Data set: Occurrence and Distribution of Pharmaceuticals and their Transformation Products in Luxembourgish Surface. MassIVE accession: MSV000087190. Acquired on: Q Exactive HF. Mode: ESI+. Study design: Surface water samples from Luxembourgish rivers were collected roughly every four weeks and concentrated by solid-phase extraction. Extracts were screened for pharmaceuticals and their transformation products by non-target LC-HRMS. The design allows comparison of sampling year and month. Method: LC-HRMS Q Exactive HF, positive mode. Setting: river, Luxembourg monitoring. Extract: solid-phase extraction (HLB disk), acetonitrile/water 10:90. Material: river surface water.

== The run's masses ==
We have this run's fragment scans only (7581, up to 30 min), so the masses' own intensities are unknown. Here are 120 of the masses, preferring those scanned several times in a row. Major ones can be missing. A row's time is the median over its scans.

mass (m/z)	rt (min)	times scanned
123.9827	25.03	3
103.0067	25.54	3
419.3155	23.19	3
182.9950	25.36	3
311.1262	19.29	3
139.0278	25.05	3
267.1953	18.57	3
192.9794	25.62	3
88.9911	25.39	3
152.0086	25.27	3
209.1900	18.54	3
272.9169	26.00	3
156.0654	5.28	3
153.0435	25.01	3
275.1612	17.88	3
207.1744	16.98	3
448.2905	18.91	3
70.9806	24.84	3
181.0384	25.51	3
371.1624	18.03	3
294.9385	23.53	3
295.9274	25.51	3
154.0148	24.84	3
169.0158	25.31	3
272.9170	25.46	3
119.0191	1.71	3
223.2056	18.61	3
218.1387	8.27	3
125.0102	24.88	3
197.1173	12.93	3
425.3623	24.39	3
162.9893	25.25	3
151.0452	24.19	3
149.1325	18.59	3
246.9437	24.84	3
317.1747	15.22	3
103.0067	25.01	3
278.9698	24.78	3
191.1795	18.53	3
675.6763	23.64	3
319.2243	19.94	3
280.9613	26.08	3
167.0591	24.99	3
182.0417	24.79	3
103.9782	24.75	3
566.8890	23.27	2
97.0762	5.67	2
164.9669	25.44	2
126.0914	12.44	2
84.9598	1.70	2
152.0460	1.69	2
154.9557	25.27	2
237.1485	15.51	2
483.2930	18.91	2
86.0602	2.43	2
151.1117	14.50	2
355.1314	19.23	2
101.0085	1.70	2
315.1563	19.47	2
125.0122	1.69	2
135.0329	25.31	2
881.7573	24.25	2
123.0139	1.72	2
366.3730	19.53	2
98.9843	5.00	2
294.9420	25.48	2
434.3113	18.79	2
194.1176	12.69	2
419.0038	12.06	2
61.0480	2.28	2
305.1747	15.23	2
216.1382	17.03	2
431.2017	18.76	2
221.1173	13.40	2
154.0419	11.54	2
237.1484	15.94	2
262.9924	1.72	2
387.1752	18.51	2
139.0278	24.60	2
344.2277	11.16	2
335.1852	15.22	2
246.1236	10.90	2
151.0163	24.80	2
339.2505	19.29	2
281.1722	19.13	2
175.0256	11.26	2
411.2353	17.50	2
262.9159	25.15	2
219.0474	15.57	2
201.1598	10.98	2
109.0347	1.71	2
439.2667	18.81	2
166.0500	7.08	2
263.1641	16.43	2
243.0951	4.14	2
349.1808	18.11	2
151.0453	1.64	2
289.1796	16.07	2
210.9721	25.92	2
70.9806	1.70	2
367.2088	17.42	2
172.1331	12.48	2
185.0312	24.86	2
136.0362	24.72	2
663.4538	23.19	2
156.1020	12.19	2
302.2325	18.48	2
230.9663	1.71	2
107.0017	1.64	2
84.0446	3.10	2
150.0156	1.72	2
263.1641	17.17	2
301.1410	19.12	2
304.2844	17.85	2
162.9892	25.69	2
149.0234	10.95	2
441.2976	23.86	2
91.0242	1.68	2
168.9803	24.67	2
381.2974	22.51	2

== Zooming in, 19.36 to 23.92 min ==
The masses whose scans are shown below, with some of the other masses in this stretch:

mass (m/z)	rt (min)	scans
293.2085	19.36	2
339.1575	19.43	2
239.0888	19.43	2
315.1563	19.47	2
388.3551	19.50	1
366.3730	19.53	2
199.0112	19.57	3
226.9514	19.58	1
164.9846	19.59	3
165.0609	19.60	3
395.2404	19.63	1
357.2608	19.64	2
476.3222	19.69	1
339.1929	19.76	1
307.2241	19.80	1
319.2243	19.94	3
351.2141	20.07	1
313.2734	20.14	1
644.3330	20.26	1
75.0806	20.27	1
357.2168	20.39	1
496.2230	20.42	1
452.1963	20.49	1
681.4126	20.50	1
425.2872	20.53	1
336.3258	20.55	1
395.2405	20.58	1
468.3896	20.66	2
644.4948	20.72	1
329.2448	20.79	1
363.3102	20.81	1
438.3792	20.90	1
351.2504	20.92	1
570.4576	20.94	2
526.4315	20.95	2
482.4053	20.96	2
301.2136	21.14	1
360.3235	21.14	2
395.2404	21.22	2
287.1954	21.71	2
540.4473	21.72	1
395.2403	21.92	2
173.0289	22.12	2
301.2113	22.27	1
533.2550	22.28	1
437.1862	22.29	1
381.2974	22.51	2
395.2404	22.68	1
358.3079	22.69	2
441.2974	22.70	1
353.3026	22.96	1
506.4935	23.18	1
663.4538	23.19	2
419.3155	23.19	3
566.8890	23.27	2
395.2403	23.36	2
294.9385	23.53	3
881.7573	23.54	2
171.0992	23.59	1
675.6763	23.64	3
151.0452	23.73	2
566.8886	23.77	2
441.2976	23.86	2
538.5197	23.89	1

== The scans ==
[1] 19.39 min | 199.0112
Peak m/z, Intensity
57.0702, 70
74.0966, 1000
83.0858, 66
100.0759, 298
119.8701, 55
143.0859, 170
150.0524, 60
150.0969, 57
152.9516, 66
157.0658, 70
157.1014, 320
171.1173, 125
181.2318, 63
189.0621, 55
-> Reads as nickel adduct ion (NiC4H13O5+). A better scan would help confirm this.

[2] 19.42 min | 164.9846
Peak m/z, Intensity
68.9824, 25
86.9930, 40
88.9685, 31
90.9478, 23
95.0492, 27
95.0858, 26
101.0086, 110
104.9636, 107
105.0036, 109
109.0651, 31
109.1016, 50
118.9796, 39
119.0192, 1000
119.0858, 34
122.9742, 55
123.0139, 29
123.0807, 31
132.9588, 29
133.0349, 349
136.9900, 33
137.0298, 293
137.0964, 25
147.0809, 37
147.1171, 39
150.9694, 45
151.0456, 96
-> Precursor loses C2H4O2 to 104.9636.

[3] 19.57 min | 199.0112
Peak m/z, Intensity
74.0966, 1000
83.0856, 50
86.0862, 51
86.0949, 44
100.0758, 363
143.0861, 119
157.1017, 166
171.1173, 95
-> Reads as nickel adduct ion (NiC4H13O5+). A better scan would help confirm this.

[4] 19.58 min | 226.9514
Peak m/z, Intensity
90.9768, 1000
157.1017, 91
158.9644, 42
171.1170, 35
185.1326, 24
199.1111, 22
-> Reads as salt cluster ion.

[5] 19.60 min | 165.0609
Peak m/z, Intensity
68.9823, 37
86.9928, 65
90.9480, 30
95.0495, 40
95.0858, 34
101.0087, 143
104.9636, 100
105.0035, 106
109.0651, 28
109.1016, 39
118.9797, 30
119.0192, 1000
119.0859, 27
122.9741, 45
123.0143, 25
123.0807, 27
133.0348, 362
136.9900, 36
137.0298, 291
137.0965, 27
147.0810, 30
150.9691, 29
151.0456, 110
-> Reads as magnesium adduct ion (MgC4H13O5+).

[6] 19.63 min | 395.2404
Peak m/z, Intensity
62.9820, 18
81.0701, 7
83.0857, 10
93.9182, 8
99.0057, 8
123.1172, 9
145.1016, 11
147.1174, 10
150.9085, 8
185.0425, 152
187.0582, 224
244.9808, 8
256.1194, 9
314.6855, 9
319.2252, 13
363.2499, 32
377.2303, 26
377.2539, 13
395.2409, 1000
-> Ion formula probably C20H36NaO6+.
Peaks: 83.0857: C6H11+; 123.1172: C9H15+; 145.1016: C11H13+; 147.1174: C11H15+; 185.0425: C6H10NaO5+; 187.0582: C6H12NaO5+; 319.2252: C18H32NaO3+ (C2H4O3 lost); 377.2303: C20H34NaO5+ (H2O lost); 395.2409: C20H36NaO6+ precursor

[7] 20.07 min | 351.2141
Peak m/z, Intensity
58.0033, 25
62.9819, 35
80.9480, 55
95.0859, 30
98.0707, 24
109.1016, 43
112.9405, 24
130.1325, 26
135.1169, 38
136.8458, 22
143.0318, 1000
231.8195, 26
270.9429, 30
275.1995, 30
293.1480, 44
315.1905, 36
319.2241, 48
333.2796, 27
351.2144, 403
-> Not annotated.

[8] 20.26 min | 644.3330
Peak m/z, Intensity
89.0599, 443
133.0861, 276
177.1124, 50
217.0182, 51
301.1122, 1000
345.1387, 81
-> Fragments with one fitting formula: 133.0861 C6H13O3+, 89.0599 C4H9O2+. Often a marker: 133.0861 (polyethylene glycol unit), 89.0599 (polyethylene glycol unit); isomers are possible.

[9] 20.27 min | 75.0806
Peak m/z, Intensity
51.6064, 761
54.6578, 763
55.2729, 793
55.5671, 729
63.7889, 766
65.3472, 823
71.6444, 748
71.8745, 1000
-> Ion formula probably C4H11O+. A better scan would help confirm this.

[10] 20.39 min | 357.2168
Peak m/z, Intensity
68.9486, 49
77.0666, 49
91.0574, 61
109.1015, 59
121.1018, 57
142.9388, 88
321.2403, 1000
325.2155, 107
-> Precursor loses HCl to 321.2403. Fragments with one fitting formula: 121.1018 C9H13+, 109.1015 C8H13+.

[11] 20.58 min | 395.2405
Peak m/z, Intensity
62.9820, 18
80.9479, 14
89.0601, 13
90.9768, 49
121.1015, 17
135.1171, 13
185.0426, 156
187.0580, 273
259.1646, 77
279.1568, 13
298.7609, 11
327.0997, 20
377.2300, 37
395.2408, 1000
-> Ion formula probably C20H36NaO6+.
Peaks: 89.0601: C4H9O2+; 121.1015: C9H13+; 135.1171: C10H15+; 185.0426: C6H10NaO5+; 187.0580: C6H12NaO5+; 279.1568: C14H24NaO4+ (C6H12O2 lost); 377.2300: C20H34NaO5+ (H2O lost); 395.2408: C20H36NaO6+ precursor

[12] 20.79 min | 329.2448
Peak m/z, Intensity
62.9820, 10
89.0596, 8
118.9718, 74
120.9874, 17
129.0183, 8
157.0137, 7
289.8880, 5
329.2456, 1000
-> Fragments with one fitting formula: 89.0596 C4H9O2+.

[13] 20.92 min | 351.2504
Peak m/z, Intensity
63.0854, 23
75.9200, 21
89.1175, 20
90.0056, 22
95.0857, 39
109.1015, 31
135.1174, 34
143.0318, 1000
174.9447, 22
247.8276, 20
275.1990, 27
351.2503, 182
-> Tentative formulas, best first: C19H36NaO4+ 0.18.

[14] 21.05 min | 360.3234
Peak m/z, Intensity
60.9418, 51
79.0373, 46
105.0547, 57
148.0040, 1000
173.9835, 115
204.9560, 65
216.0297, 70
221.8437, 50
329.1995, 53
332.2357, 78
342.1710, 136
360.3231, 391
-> Composition C22H43NNaO+; not identified further. This ion alone may not settle the call. Much of the strong signal is not assigned to this ion.

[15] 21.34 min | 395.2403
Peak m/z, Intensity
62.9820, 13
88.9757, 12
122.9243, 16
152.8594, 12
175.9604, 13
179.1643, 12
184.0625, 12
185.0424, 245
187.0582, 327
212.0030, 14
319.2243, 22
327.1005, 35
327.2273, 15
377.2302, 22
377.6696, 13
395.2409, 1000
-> Ion formula probably C20H36NaO6+.
Peaks: 185.0424: C6H10NaO5+; 187.0582: C6H12NaO5+; 319.2243: C18H32NaO3+ (C2H4O3 lost); 377.2302: C20H34NaO5+ (H2O lost); 395.2409: C20H36NaO6+ precursor

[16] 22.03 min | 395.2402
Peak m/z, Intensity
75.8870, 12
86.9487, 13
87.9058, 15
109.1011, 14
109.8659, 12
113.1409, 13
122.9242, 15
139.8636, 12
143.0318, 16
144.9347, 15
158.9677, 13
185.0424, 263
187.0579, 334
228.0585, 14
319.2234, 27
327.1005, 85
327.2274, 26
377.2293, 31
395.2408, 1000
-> Ion formula probably C20H36NaO6+.
Peaks: 109.1011: C8H13+; 143.0318: C4H8NaO4+; 185.0424: C6H10NaO5+; 187.0579: C6H12NaO5+; 377.2293: C20H34NaO5+ (H2O lost); 395.2408: C20H36NaO6+ precursor

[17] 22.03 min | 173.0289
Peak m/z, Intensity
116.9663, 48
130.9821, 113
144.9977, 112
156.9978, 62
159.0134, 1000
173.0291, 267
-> Precursor loses C2H4 to 144.9977, C3H6 to 130.9821.

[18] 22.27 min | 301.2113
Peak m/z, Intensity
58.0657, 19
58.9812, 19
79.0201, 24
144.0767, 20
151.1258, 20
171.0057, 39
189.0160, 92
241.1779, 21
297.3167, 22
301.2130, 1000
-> Fragments with one fitting formula: 58.0657 C3H8N+.

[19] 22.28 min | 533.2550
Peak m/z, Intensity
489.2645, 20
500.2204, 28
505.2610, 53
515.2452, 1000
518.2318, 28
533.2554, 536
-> Ion C33H33N4O3+, likely [M+H]+ of C33H32N4O3; structure open. Likely class: Tetrapyrroles and derivatives.
Peaks: 505.2610: C32H33N4O2+ (CO lost); 515.2452: C33H31N4O2+ (H2O lost); 533.2554: C33H33N4O3+ precursor

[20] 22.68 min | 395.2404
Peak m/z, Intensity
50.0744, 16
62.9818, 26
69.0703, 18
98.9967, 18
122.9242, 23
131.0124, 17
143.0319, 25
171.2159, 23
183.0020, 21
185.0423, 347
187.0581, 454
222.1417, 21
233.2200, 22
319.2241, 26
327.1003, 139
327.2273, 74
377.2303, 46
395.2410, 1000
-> Ion formula probably C20H36NaO6+.
Peaks: 143.0319: C4H8NaO4+; 185.0423: C6H10NaO5+; 187.0581: C6H12NaO5+; 319.2241: C18H32NaO3+ (C2H4O3 lost); 377.2303: C20H34NaO5+ (H2O lost); 395.2410: C20H36NaO6+ precursor

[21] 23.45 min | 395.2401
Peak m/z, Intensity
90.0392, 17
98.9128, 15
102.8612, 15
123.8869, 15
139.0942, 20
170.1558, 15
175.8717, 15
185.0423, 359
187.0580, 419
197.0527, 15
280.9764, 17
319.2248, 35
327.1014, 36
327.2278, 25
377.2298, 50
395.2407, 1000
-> Ion formula probably C20H36NaO6+.
Peaks: 185.0423: C6H10NaO5+; 187.0580: C6H12NaO5+; 319.2248: C18H32NaO3+ (C2H4O3 lost); 377.2298: C20H34NaO5+ (H2O lost); 395.2407: C20H36NaO6+ precursor

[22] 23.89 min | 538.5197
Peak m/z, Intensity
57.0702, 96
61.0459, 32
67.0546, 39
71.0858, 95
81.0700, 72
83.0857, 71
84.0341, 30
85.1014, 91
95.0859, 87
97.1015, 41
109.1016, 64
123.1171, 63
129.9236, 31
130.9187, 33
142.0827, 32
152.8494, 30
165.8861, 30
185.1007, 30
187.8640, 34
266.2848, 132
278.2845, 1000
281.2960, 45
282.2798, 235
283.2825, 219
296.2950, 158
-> Ion C34H68NO3+, likely [M+H]+ of C34H67NO3; structure open.
Peaks: 57.0702: C4H9+; 71.0858: C5H11+; 81.0700: C6H9+; 83.0857: C6H11+; 85.1014: C6H13+; 95.0859: C7H11+; 97.1015: C7H13+; 109.1016: C8H13+; 123.1171: C9H15+; 266.2848: C18H36N+; 278.2845: C19H36N+; 282.2798: C18H36NO+; 296.2950: C19H38NO+

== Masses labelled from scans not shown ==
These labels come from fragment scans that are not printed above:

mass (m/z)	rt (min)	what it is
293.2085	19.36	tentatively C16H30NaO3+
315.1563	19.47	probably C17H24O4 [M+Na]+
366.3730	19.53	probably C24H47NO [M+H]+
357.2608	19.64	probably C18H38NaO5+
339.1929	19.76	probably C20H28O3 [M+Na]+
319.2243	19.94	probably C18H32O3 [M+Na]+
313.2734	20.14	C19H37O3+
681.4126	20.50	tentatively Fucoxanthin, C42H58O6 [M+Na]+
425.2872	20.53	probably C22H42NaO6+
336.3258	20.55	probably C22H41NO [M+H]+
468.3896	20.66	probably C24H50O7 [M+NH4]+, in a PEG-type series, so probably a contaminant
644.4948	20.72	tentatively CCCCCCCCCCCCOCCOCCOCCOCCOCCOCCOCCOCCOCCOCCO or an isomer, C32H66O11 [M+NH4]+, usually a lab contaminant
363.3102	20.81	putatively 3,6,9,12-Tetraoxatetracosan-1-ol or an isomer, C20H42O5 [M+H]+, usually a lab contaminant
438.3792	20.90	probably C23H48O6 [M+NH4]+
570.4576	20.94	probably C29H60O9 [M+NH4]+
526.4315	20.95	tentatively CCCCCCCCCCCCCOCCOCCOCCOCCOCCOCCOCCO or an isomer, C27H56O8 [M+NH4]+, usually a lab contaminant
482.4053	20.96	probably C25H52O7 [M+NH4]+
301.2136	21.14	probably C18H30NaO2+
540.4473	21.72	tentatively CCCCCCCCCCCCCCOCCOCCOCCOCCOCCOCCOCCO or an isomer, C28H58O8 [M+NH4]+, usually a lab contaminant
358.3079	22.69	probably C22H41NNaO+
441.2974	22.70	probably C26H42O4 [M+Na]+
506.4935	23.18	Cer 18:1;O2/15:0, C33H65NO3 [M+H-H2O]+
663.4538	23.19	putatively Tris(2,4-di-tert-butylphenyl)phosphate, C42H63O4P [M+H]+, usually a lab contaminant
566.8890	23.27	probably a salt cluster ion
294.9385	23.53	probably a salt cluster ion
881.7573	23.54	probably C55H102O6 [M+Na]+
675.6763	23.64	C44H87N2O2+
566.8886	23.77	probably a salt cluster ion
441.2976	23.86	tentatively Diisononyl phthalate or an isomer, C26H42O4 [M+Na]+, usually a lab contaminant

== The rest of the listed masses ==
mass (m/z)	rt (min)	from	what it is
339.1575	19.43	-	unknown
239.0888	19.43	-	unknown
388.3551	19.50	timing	probably [M+Na]+ of the molecule that gives 366.3730 (C24H47NO)
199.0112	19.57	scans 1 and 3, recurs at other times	probably a nickel adduct ion (perhaps background, or a peak's tail)
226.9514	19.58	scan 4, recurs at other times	probably a salt cluster ion (perhaps background, or a peak's tail)
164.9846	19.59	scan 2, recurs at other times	unknown (perhaps background, or a peak's tail)
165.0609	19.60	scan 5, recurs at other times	probably a magnesium adduct ion (perhaps background, or a peak's tail)
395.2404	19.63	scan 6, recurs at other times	tentatively C20H36NaO6+ (perhaps background, or a peak's tail)
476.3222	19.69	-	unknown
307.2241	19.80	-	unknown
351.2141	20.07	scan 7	unknown
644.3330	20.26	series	probably a PEG-type polymer or detergent, one of a series 44.026 Da apart in neutral mass
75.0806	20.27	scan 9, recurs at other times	tentatively C4H11O+ (perhaps background, or a peak's tail)
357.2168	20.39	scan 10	unknown
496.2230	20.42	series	probably a PEG-type polymer or detergent, one of a series 44.026 Da apart in neutral mass
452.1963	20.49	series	probably a PEG-type polymer or detergent, one of a series 44.026 Da apart in neutral mass
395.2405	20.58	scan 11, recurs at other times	tentatively C20H36NaO6+ (perhaps background, or a peak's tail)
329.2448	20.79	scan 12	unknown
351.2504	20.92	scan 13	unknown
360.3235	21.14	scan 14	probably C22H43NNaO+ (the spectrum may be mixed)
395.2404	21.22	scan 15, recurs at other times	tentatively C20H36NaO6+ (perhaps background, or a peak's tail)
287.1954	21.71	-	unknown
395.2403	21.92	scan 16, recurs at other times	tentatively C20H36NaO6+ (perhaps background, or a peak's tail)
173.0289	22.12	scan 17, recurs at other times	unknown (perhaps background, or a peak's tail)
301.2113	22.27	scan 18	unknown
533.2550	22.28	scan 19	probably C33H32N4O3 [M+H]+
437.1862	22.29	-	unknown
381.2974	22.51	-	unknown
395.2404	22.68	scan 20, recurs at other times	tentatively C20H36NaO6+ (perhaps background, or a peak's tail)
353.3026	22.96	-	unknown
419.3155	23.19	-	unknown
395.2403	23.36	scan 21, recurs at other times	tentatively C20H36NaO6+ (perhaps background, or a peak's tail)
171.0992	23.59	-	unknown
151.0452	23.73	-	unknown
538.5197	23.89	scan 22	probably C34H67NO3 [M+H]+

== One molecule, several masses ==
- At 19.53 min, 2 masses probably come from one molecule, C24H47NO: 366.3730 [M+H]+ and 388.3551 [M+Na]+.